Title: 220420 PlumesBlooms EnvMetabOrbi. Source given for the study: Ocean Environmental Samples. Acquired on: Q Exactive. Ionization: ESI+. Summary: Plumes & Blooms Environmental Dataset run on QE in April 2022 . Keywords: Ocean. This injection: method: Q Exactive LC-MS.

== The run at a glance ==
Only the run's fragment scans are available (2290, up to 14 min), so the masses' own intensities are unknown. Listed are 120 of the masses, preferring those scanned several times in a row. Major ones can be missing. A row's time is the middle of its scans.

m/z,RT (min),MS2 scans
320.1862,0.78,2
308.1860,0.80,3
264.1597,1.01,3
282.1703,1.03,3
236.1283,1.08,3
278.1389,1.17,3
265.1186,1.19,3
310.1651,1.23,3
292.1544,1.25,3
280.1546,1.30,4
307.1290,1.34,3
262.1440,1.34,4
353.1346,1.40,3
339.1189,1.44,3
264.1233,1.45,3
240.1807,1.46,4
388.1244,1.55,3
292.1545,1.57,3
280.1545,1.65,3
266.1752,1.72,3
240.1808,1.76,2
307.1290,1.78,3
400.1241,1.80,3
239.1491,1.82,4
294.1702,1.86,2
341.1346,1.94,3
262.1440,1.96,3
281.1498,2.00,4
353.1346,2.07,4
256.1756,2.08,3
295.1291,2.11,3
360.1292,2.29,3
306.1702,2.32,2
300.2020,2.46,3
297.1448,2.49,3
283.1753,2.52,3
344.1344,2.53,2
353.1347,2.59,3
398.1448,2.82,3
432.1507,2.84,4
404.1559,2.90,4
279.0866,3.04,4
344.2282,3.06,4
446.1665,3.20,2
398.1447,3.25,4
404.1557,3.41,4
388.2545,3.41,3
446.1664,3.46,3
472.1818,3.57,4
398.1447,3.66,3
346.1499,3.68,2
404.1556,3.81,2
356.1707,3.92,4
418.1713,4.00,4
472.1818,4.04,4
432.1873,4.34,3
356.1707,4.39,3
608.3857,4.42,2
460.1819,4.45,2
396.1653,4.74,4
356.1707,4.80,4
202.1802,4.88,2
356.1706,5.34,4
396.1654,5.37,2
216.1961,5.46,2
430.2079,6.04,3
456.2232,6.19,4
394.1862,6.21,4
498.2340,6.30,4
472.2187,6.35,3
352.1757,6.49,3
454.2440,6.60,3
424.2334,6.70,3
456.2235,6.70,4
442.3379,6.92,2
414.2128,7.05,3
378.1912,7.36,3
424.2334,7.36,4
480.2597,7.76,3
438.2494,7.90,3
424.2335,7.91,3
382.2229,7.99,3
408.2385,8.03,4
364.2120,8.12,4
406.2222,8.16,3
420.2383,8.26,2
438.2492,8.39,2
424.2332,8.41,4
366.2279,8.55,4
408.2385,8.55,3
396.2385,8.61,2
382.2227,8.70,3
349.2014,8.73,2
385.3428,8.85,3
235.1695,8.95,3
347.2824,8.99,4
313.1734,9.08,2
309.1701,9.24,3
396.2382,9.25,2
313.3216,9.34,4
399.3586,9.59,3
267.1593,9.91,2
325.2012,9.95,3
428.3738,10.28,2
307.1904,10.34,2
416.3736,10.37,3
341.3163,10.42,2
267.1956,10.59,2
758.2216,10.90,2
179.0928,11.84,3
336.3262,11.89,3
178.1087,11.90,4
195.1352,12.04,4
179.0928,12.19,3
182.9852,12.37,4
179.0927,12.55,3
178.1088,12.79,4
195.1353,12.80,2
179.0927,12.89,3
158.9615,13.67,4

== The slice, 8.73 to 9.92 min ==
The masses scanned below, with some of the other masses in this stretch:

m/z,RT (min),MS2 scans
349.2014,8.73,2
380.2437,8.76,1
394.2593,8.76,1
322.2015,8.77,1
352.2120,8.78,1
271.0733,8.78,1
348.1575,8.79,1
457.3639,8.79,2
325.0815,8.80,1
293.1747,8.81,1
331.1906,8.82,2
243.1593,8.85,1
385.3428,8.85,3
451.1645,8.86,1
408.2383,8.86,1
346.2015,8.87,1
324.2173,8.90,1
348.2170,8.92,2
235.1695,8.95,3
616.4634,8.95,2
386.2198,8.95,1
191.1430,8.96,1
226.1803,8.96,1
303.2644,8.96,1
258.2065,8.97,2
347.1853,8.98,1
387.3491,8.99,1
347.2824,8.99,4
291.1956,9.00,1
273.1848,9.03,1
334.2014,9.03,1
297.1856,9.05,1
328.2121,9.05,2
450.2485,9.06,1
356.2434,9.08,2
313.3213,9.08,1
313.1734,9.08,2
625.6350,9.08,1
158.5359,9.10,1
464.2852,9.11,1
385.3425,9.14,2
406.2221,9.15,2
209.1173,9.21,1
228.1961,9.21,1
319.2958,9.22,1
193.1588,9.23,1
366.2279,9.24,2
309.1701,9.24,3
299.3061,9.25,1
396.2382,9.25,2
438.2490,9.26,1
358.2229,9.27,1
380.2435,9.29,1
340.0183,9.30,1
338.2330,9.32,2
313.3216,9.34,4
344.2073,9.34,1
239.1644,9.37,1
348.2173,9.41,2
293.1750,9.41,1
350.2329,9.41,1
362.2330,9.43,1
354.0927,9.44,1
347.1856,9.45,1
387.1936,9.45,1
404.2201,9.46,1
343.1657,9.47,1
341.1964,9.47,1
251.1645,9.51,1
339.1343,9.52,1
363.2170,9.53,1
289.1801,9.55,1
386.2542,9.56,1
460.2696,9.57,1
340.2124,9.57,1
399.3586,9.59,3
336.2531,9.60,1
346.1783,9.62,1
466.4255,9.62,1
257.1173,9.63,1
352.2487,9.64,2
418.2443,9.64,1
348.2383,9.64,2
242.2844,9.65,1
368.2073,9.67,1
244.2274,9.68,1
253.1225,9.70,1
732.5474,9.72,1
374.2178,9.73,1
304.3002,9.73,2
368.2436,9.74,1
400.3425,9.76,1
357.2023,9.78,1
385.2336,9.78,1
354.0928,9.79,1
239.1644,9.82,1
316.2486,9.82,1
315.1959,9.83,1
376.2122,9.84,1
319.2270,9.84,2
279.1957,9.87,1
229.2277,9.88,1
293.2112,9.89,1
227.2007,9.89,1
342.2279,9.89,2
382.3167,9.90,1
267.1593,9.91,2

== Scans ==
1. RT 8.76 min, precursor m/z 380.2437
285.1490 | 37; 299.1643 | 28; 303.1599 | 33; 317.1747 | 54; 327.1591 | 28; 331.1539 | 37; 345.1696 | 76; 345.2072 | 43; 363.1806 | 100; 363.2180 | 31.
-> C21H34NO5+; most likely C21H30O5 as [M+NH4]+. No structure assigned.
Fragment ions: 363.2180 C21H31O5+ (NH3 lost); 345.2072 C21H29O4+ (H2O + NH3 lost); 317.1747 C19H25O4+; 303.1599 C18H23O4+; 299.1643 C19H23O3+; 285.1490 C18H21O3+

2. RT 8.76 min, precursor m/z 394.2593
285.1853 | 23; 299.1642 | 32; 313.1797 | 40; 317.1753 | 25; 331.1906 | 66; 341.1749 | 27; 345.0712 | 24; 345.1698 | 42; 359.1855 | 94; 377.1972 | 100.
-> The ion is C22H36NO5+. A better scan would help confirm this. Some main peaks are unassigned, so the spectrum may be mixed.

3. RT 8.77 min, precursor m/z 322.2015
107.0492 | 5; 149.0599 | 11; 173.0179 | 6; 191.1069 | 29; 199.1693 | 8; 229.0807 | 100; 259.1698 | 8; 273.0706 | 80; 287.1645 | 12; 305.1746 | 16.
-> Tentative composition C18H28NO4+. Some main peaks are unassigned, so the spectrum may be mixed.

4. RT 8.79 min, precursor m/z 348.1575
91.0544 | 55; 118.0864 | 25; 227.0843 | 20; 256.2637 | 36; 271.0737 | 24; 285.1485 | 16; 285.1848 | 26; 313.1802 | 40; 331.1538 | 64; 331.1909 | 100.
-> Low-mass fragments fit 118.0864 C5H12NO2+, 91.0544 C7H7+. Commonly read as 91.0544 (benzyl or tropylium), though other structures fit.

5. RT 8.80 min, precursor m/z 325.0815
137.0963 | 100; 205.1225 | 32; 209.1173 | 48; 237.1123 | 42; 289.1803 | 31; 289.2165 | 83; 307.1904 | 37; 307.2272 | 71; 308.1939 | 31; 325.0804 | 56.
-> Not annotated.

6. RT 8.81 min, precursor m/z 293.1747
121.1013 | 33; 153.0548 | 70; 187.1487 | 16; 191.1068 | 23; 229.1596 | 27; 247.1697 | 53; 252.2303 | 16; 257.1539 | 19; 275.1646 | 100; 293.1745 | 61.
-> The ion is C17H25O4+.
Fragment ions: 293.1745 precursor; 275.1646 C17H23O3+ (H2O lost); 257.1539 C17H21O2+ (2 H2O lost); 247.1697 C16H23O2+ (CH2O2 lost); 229.1596 C16H21O+ (CH2O2 + H2O lost); 191.1068 C12H15O2+; 187.1487 C14H19+; 153.0548 C8H9O3+; 121.1013 C9H13+

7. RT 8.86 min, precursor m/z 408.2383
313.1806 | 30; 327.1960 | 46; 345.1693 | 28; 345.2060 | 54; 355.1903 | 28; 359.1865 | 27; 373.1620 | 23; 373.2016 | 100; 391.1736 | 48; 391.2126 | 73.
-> C22H34NO6+; most likely C22H30O6 as [M+NH4]+. No structure assigned.
Fragment ions: 391.2126 C22H31O6+ (NH3 lost); 373.2016 C22H29O5+ (H2O + NH3 lost); 359.1865 C21H27O5+; 355.1903 C22H27O4+ (2 H2O + NH3 lost); 345.2060 C21H29O4+ (CH5NO2 lost); 345.1693 C20H25O5+; 327.1960 C21H27O3+; 313.1806 C20H25O3+

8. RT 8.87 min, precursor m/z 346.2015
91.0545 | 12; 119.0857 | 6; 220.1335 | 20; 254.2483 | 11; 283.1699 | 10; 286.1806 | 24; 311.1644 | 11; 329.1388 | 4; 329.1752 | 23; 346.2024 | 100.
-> The ion is C20H28NO4+.
Fragment ions: 346.2024 precursor; 329.1752 C20H25O4+ (NH3 lost); 311.1644 C20H23O3+ (H2O + NH3 lost); 286.1806 C18H24NO2+ (C2H4O2 lost); 283.1699 C19H23O2+ (CH5NO2 lost); 220.1335 C13H18NO2+; 119.0857 C9H11+; 91.0545 C7H7+

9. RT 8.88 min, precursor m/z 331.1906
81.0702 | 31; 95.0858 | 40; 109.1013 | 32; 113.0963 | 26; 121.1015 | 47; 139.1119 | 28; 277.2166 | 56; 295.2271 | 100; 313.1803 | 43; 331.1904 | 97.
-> The ion is C20H27O4+.
Fragment ions: 331.1904 precursor; 313.1803 C20H25O3+ (H2O lost); 139.1119 C9H15O+; 121.1015 C9H13+; 113.0963 C7H13O+; 109.1013 C8H13+; 95.0858 C7H11+; 81.0702 C6H9+

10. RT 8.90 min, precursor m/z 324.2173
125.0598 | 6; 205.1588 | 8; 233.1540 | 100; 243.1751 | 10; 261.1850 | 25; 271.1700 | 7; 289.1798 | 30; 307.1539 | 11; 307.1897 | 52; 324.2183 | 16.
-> C18H30NO4+; most likely C18H26O4 as [M+NH4]+. No structure assigned.
Fragment ions: 324.2183 precursor; 289.1798 C18H25O3+ (H2O + NH3 lost); 271.1700 C18H23O2+ (2 H2O + NH3 lost); 261.1850 C17H25O2+ (CH5NO2 lost); 243.1751 C17H23O+; 233.1540 C15H21O2+ (C3H9NO2 lost); 205.1588 C14H21O+; 125.0598 C7H9O2+

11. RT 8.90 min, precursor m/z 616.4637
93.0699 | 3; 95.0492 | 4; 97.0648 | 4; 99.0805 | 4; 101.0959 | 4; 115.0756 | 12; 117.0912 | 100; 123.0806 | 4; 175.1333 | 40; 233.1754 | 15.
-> [M+NH4]+ of C30H62O11: PPG (10), CC(O)COC(C)COC(C)COC(C)COC(C)COC(C)COC(C)COC(C)COC(C)COC(C)CO, or an isomer much like it. Class: Organooxygen compounds.
Fragment ions: 233.1754 C12H25O4+; 175.1333 C9H19O3+; 117.0912 C6H13O2+; 115.0756 C6H11O2+; 99.0805 C6H11O+; 97.0648 C6H9O+
Possible structures for C30H62O11 [M+NH4]+ (probability): 46% PPG (10), CC(O)COC(C)COC(C)COC(C)COC(C)COC(C)COC(C)COC(C)COC(C)COC(C)CO; 10% CC(O)COC(C)COC(C)COC(C)COC(C)COCC(C)OCC(C)OCC(C)OCC(C)OCC(C)O; 44% something else

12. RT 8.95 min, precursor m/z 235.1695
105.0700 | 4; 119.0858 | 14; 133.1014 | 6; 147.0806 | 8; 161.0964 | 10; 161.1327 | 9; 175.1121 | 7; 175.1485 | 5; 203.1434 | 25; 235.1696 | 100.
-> The ion is C15H23O2+.
Fragment ions: 235.1696 precursor; 203.1434 C14H19O+ (CH4O lost); 175.1485 C13H19+ (C2H4O2 lost); 175.1121 C12H15O+ (C3H8O lost); 161.1327 C12H17+ (C3H6O2 lost); 161.0964 C11H13O+ (C4H10O lost); 147.0806 C10H11O+ (C5H12O lost); 133.1014 C10H13+; 119.0858 C9H11+; 105.0700 C8H9+

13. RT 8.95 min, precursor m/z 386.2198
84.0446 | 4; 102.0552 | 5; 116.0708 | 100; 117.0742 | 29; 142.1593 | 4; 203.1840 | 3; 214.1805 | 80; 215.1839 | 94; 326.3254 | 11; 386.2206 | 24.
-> Low-mass fragments fit 116.0708 C5H10NO2+, 102.0552 C4H8NO2+.

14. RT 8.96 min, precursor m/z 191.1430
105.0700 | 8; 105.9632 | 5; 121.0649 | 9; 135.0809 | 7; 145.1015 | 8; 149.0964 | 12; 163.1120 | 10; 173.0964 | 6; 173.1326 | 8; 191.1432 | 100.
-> The ion is C13H19O+.
Fragment ions: 191.1432 precursor; 173.1326 C13H17+ (H2O lost); 163.1120 C11H15O+ (C2H4 lost); 149.0964 C10H13O+ (C3H6 lost); 145.1015 C11H13+ (C2H6O lost); 135.0809 C9H11O+ (C4H8 lost); 121.0649 C8H9O+ (C5H10 lost); 105.0700 C8H9+ (C5H10O lost)

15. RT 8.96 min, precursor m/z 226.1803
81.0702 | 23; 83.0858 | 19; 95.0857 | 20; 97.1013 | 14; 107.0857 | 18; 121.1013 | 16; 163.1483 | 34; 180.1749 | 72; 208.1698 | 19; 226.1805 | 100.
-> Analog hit: Brassylic acid | O=C(O)CCCCCCCCCCCC(=O)O | [M+H-H2O]+ | delta -0.9840 | +HN -O. That gives C13H24NO2+. Reads as O replaced by NH (such as acid to amide). The formula is firmer than the structure.
Fragment ions: 226.1805 precursor; 208.1698 C13H22NO+ (H2O lost); 180.1749 C12H22N+ (CH2O2 lost); 163.1483 C12H19+ (CH5NO2 lost); 121.1013 C9H13+; 107.0857 C8H11+; 97.1013 C7H13+; 95.0857 C7H11+; 83.0858 C6H11+; 81.0702 C6H9+

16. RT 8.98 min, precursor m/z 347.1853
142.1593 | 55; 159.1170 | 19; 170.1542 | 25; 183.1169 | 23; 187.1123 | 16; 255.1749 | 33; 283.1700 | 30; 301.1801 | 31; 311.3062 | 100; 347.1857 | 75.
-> C20H27O5+; most likely C20H26O5 as [M+H]+. No structure assigned.
Fragment ions: 347.1857 precursor; 301.1801 C19H25O3+ (CH2O2 lost); 283.1700 C19H23O2+ (CH2O2 + H2O lost); 255.1749 C18H23O+ (C2H4O4 lost); 187.1123 C13H15O+; 183.1169 C14H15+; 159.1170 C12H15+

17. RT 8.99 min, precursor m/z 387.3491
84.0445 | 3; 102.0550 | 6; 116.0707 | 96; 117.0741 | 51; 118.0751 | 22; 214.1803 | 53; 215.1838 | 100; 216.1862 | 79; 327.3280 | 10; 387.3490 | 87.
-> Precursor loses C2H4O2 to 327.3280. Low-mass fragments fit 116.0707 C5H10NO2+, 102.0550 C4H8NO2+.

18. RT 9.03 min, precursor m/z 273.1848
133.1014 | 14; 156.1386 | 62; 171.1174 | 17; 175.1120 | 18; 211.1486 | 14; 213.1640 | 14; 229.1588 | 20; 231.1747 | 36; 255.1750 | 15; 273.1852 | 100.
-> The ion is C18H25O2+.
Fragment ions: 273.1852 precursor; 255.1750 C18H23O+ (H2O lost); 231.1747 C16H23O+ (C2H2O lost); 229.1588 C16H21O+ (C2H4O lost); 213.1640 C16H21+ (C2H4O2 lost); 211.1486 C16H19+ (C2H6O2 lost); 175.1120 C12H15O+ (C6H10O lost); 171.1174 C13H15+; 133.1014 C10H13+

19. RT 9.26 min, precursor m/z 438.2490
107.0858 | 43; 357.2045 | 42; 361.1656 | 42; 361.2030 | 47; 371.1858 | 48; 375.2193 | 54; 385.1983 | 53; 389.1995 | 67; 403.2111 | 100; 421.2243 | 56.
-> Tentative composition C23H36NO7+.
Fragment ions: 403.2111 C23H31O6+ (H2O + NH3 lost); 371.1858 C22H27O5+; 361.1656 C20H25O6+; 107.0858 C8H11+

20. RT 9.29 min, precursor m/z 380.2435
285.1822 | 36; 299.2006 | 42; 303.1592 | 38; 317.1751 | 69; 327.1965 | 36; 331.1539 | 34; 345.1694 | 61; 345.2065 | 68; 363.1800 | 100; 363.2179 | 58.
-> The ion is C21H34NO5+.
Fragment ions: 363.2179 C21H31O5+ (NH3 lost); 345.2065 C21H29O4+ (H2O + NH3 lost); 327.1965 C21H27O3+ (2 H2O + NH3 lost); 317.1751 C19H25O4+; 303.1592 C18H23O4+; 299.2006 C20H27O2+

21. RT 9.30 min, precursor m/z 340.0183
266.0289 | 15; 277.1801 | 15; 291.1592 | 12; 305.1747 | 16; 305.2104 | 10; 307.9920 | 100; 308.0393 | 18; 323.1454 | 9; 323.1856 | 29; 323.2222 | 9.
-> Precursor loses CH4O to 307.9920.

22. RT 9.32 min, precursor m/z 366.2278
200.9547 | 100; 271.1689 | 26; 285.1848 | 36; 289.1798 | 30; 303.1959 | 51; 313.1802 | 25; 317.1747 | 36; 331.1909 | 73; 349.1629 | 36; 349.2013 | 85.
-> C20H32NO5+; most likely C20H28O5 as [M+NH4]+. No structure assigned.
Fragment ions: 349.2013 C20H29O5+ (NH3 lost); 331.1909 C20H27O4+ (H2O + NH3 lost); 317.1747 C19H25O4+; 313.1802 C20H25O3+ (2 H2O + NH3 lost); 303.1959 C19H27O3+ (CH5NO2 lost); 289.1798 C18H25O3+ (C2H7NO2 lost); 285.1848 C19H25O2+; 271.1689 C18H23O2+

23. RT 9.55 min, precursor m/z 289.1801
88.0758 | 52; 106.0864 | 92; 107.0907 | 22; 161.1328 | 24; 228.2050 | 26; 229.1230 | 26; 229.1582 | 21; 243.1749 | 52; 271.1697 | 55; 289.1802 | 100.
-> The ion is C18H25O3+.
Fragment ions: 289.1802 precursor; 271.1697 C18H23O2+ (H2O lost); 243.1749 C17H23O+ (CH2O2 lost); 229.1582 C16H21O+ (C2H4O2 lost); 229.1230 C15H17O2+ (C3H8O lost); 161.1328 C12H17+

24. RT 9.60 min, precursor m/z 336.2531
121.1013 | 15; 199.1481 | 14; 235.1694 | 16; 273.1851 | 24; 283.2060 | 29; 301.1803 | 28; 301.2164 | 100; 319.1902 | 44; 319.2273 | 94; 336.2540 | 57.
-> C20H34NO3+; most likely C20H30O3 as [M+NH4]+. No structure assigned.
Fragment ions: 336.2540 precursor; 319.2273 C20H31O3+ (NH3 lost); 301.2164 C20H29O2+ (H2O + NH3 lost); 283.2060 C20H27O+ (2 H2O + NH3 lost); 273.1851 C18H25O2+; 235.1694 C15H23O2+; 121.1013 C9H13+

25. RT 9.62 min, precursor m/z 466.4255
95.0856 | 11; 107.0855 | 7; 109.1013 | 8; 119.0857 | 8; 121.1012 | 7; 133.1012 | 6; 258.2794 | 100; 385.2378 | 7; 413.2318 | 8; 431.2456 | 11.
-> Formula candidates: C29H56NO3+, score 0.68. Under C29H56NO3+: fragment formulas: 258.2794 C16H36NO+, 133.1012 C10H13+, 121.1012 C9H13+, 119.0857 C9H11+, 109.1013 C8H13+, 107.0855 C8H11+, 95.0856 C7H11+.

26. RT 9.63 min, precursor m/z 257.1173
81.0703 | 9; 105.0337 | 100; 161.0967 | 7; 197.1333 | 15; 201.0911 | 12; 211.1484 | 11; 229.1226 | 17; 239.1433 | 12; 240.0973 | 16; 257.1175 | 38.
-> The ion is C16H17O3+.
Fragment ions: 257.1175 precursor; 229.1226 C15H17O2+ (CO lost); 201.0911 C13H13O2+ (C3H4O lost); 161.0967 C11H13O+ (C5H4O2 lost); 105.0337 C7H5O+; 81.0703 C6H9+

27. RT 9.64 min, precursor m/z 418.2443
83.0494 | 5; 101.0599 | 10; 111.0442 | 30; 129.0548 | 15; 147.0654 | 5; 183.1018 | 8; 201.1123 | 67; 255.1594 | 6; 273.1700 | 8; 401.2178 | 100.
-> The ion is C20H36NO8+. Class: Carboxylic acids and derivatives.
Fragment ions: 401.2178 C20H33O8+ (NH3 lost); 273.1700 C14H25O5+; 255.1594 C14H23O4+; 201.1123 C10H17O4+; 183.1018 C10H15O3+; 147.0654 C6H11O4+; 129.0548 C6H9O3+; 111.0442 C6H7O2+; 101.0599 C5H9O2+; 83.0494 C5H7O+

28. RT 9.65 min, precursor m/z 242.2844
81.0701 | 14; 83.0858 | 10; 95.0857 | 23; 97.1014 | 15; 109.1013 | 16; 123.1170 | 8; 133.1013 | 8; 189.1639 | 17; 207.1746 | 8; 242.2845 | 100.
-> Tentative composition C16H36N+.

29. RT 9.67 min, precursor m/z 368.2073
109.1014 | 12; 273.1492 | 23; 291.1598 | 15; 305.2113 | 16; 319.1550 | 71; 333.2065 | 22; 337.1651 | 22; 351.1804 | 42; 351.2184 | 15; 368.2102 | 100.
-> Formula candidates: C19H30NO6+, score 0.87. The first would be C19H26O6 as [M+NH4]+. Under C19H30NO6+: fragment formulas: 351.1804 C19H27O6+, 337.1651 C18H25O6+, 319.1550 C18H23O5+, 291.1598 C17H23O4+, 273.1492 C17H21O3+, 109.1014 C8H13+. Precursor loses NH3 to 351.1804, CH5N to 337.1651.

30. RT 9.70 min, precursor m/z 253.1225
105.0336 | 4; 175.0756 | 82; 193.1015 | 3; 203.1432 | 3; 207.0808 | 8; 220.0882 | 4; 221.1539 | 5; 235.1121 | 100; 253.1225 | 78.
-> C17H17O2+; most likely C17H16O2 as [M+H]+. No structure assigned.
Fragment ions: 253.1225 precursor; 235.1121 C17H15O+ (H2O lost); 207.0808 C15H11O+ (C2H6O lost); 175.0756 C11H11O2+ (C6H6 lost); 105.0336 C7H5O+

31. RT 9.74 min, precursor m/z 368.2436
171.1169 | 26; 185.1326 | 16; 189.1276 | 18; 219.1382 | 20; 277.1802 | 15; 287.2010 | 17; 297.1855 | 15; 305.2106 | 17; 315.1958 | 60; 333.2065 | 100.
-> C20H34NO5+; most likely C20H30O5 as [M+NH4]+. No structure assigned.
Fragment ions: 333.2065 C20H29O4+ (H2O + NH3 lost); 315.1958 C20H27O3+ (2 H2O + NH3 lost); 305.2106 C19H29O3+ (CH5NO2 lost); 297.1855 C20H25O2+; 287.2010 C19H27O2+; 277.1802 C17H25O3+ (C3H9NO2 lost); 219.1382 C14H19O2+; 189.1276 C13H17O+; 185.1326 C14H17+; 171.1169 C13H15+

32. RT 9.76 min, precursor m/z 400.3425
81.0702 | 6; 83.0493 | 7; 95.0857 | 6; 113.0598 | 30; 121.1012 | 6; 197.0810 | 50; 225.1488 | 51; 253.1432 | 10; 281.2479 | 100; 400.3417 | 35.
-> Tentative composition C23H46NO4+. A better scan would help confirm this.
Fragment ions: 400.3417 precursor; 281.2479 C18H33O2+; 121.1012 C9H13+; 113.0598 C6H9O2+; 95.0857 C7H11+; 83.0493 C5H7O+; 81.0702 C6H9+

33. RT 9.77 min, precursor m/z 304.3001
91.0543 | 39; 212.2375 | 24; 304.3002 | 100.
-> The ion is C21H38N+. Class: Benzene and substituted derivatives.
Fragment ions: 304.3002 precursor; 212.2375 C14H30N+ (C7H8 lost); 91.0543 C7H7+

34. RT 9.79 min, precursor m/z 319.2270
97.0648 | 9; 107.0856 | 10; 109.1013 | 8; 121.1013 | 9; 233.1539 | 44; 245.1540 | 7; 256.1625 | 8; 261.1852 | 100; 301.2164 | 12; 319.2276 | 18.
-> The ion is C20H31O3+.
Fragment ions: 319.2276 precursor; 301.2164 C20H29O2+ (H2O lost); 261.1852 C17H25O2+ (C3H6O lost); 245.1540 C16H21O2+ (C4H10O lost); 233.1539 C15H21O2+ (C5H10O lost); 121.1013 C9H13+; 109.1013 C8H13+; 107.0856 C8H11+; 97.0648 C6H9O+

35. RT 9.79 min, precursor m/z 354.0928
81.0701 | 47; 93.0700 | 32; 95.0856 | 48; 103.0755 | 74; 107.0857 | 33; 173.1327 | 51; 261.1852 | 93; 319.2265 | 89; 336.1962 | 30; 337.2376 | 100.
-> Low-mass fragments fit 107.0857 C8H11+, 103.0755 C5H11O2+, 95.0856 C7H11+, 93.0700 C7H9+, 81.0701 C6H9+.

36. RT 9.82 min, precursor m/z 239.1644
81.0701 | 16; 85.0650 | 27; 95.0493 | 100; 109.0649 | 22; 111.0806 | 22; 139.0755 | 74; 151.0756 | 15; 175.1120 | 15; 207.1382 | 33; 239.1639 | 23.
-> The ion is C14H23O3+.
Fragment ions: 239.1639 precursor; 207.1382 C13H19O2+ (CH4O lost); 175.1120 C12H15O+; 151.0756 C9H11O2+ (C5H12O lost); 139.0755 C8H11O2+; 111.0806 C7H11O+; 109.0649 C7H9O+; 95.0493 C6H7O+; 85.0650 C5H9O+; 81.0701 C6H9+

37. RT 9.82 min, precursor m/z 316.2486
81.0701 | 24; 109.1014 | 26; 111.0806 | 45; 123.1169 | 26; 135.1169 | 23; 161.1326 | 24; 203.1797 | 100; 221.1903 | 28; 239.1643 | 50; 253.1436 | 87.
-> C17H34NO4+; most likely C17H30O4 as [M+NH4]+. No structure assigned.
Fragment ions: 239.1643 C14H23O3+; 221.1903 C15H25O+; 203.1797 C15H23+; 161.1326 C12H17+; 135.1169 C10H15+; 123.1169 C9H15+; 111.0806 C7H11O+; 109.1014 C8H13+; 81.0701 C6H9+

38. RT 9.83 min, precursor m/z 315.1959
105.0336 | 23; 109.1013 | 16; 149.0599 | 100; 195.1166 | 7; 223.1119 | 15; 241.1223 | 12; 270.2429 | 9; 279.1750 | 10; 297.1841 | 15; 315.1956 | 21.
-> The ion is C20H27O3+.
Fragment ions: 315.1956 precursor; 279.1750 C20H23O+ (2 H2O lost); 241.1223 C16H17O2+ (C4H10O lost); 195.1166 C15H15+; 149.0599 C9H9O2+; 109.1013 C8H13+; 105.0336 C7H5O+

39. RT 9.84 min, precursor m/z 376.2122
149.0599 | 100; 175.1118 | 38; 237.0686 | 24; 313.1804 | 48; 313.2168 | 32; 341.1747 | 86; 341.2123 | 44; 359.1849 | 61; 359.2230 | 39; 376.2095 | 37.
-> C21H30NO5+; most likely C21H26O5 as [M+NH4]+. No structure assigned.
Fragment ions: 376.2095 precursor; 359.1849 C21H27O5+ (NH3 lost); 341.1747 C21H25O4+ (H2O + NH3 lost); 313.1804 C20H25O3+ (CH5NO2 lost); 175.1118 C12H15O+; 149.0599 C9H9O2+

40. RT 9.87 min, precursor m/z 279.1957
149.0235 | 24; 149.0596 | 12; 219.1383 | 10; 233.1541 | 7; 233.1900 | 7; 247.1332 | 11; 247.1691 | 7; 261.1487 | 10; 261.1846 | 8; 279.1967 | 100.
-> The ion is C17H27O3+.
Fragment ions: 279.1967 precursor; 261.1846 C17H25O2+ (H2O lost); 247.1691 C16H23O2+ (CH4O lost); 233.1900 C16H25O+ (CH2O2 lost); 233.1541 C15H21O2+ (C2H6O lost); 219.1383 C14H19O2+ (C3H8O lost); 149.0596 C9H9O2+

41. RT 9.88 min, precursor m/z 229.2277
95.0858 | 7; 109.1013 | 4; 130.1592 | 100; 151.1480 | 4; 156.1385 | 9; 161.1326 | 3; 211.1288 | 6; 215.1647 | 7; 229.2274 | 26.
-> C13H29N2O+; most likely C13H28N2O as [M+H]+. No structure assigned.
Fragment ions: 229.2274 precursor; 156.1385 C9H18NO+ (C4H11N lost); 151.1480 C11H19+; 130.1592 C8H20N+ (C5H9NO lost); 95.0858 C7H11+
Possible structures for C13H28N2O [M+H]+ (probability): 21% 1,1,3-tributylurea, CCCCNC(=O)N(CCCC)CCCC; 79% something else

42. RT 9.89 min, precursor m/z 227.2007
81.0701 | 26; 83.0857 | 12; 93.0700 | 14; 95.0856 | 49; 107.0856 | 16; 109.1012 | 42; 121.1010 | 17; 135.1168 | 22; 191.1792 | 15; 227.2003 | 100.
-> C14H27O2+; most likely C14H26O2 as [M+H]+. No structure assigned.
Fragment ions: 227.2003 precursor; 191.1792 C14H23+ (2 H2O lost); 121.1010 C9H13+; 109.1012 C8H13+; 107.0856 C8H11+; 95.0856 C7H11+; 93.0700 C7H9+; 83.0857 C6H11+; 81.0701 C6H9+

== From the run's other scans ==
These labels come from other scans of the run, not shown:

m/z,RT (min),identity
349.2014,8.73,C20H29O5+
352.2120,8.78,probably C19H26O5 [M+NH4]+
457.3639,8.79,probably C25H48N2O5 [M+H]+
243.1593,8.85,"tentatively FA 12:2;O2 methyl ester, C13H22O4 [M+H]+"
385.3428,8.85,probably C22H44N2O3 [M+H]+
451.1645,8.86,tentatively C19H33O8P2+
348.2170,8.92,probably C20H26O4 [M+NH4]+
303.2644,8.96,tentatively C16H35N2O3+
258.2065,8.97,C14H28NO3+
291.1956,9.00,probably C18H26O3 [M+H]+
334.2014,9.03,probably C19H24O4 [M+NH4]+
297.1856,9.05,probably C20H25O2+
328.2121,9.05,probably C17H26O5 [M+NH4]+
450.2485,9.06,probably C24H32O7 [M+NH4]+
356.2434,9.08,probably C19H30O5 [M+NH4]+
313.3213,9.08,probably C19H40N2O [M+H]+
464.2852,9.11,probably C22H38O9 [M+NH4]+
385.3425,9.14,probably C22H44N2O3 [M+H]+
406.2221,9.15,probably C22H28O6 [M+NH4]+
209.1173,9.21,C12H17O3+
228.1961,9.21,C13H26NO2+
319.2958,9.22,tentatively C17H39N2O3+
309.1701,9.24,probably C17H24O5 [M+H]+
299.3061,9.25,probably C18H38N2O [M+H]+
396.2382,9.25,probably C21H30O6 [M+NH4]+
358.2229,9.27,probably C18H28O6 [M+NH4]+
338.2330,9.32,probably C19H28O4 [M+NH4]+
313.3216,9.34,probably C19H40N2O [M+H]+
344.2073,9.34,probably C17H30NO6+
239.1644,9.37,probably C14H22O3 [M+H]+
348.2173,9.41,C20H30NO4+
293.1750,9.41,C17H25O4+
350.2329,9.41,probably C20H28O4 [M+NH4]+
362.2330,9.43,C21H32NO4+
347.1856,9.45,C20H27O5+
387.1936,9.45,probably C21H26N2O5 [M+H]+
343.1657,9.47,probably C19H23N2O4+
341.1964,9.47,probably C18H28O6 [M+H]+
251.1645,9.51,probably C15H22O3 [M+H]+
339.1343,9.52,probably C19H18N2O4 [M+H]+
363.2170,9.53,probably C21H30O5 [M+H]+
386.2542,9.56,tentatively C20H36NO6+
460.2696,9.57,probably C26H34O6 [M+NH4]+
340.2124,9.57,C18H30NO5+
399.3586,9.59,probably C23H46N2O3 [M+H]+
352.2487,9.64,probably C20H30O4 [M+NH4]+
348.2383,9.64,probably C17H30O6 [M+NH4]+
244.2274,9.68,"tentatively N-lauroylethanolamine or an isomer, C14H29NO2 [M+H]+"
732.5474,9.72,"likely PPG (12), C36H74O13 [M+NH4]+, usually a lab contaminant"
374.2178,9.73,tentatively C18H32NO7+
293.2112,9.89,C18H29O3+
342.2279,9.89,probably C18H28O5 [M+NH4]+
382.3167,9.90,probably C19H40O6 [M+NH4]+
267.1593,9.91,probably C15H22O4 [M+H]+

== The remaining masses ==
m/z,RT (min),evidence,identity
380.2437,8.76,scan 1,probably C21H30O5 [M+NH4]+
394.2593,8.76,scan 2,probably C22H36NO5+ (the spectrum may be mixed)
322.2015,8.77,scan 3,tentatively C18H28NO4+ (the spectrum may be mixed)
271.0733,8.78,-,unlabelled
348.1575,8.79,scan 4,unlabelled
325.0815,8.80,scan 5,unlabelled
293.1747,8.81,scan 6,C17H25O4+
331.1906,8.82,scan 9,C20H27O4+
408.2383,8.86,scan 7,probably C22H30O6 [M+NH4]+
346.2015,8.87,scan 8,C20H28NO4+
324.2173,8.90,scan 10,probably C18H26O4 [M+NH4]+
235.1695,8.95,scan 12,C15H23O2+
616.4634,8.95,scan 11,"PPG (10) or an isomer, C30H62O11 [M+NH4]+, usually a lab contaminant"
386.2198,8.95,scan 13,unlabelled
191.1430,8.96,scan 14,C13H19O+
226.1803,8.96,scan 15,C13H24NO2+
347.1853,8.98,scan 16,probably C20H26O5 [M+H]+
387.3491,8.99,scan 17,unlabelled
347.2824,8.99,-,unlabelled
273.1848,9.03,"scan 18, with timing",probably [M+H-H2O]+ of the molecule that gives 291.1956 (C18H26O3)
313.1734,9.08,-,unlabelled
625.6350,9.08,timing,probably [2M+H]+ of the molecule that gives 313.3213 (C19H40N2O)
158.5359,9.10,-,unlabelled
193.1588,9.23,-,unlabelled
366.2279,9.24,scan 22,probably C20H28O5 [M+NH4]+
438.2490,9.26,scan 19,tentatively C23H36NO7+
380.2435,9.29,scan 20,C21H34NO5+
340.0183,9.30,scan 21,unlabelled
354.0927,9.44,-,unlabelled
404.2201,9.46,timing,probably [M+NH4]+ of the molecule that gives 387.1936 (C21H26N2O5)
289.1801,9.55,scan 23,C18H25O3+
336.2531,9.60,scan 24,probably C20H30O3 [M+NH4]+
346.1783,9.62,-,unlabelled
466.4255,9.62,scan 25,unlabelled
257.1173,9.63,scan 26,C16H17O3+
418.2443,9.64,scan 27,C20H36NO8+
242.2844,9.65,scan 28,tentatively C16H36N+
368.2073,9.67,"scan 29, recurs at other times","unlabelled (perhaps background, or a peak's tail)"
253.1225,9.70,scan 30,probably C17H16O2 [M+H]+
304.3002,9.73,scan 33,C21H38N+
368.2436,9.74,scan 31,probably C20H30O5 [M+NH4]+
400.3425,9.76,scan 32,tentatively C23H46NO4+
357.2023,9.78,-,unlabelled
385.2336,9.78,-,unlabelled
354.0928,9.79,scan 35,unlabelled
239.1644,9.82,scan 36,C14H23O3+
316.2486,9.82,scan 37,probably C17H30O4 [M+NH4]+
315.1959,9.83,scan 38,C20H27O3+
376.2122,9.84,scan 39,probably C21H26O5 [M+NH4]+
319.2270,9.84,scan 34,C20H31O3+
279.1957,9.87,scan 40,C17H27O3+
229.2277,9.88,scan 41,probably C13H28N2O [M+H]+
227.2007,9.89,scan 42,probably C14H26O2 [M+H]+

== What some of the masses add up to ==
- At 9.00 min, 2 masses probably come from one molecule, C18H26O3: 291.1956 [M+H]+ and 273.1848 [M+H-H2O]+.
- At 9.08 min, 2 masses probably come from one molecule, C19H40N2O: 313.3213 [M+H]+ and 625.6350 [2M+H]+.
- At 9.45 min, 2 masses probably come from one molecule, C21H26N2O5: 387.1936 [M+H]+ and 404.2201 [M+NH4]+.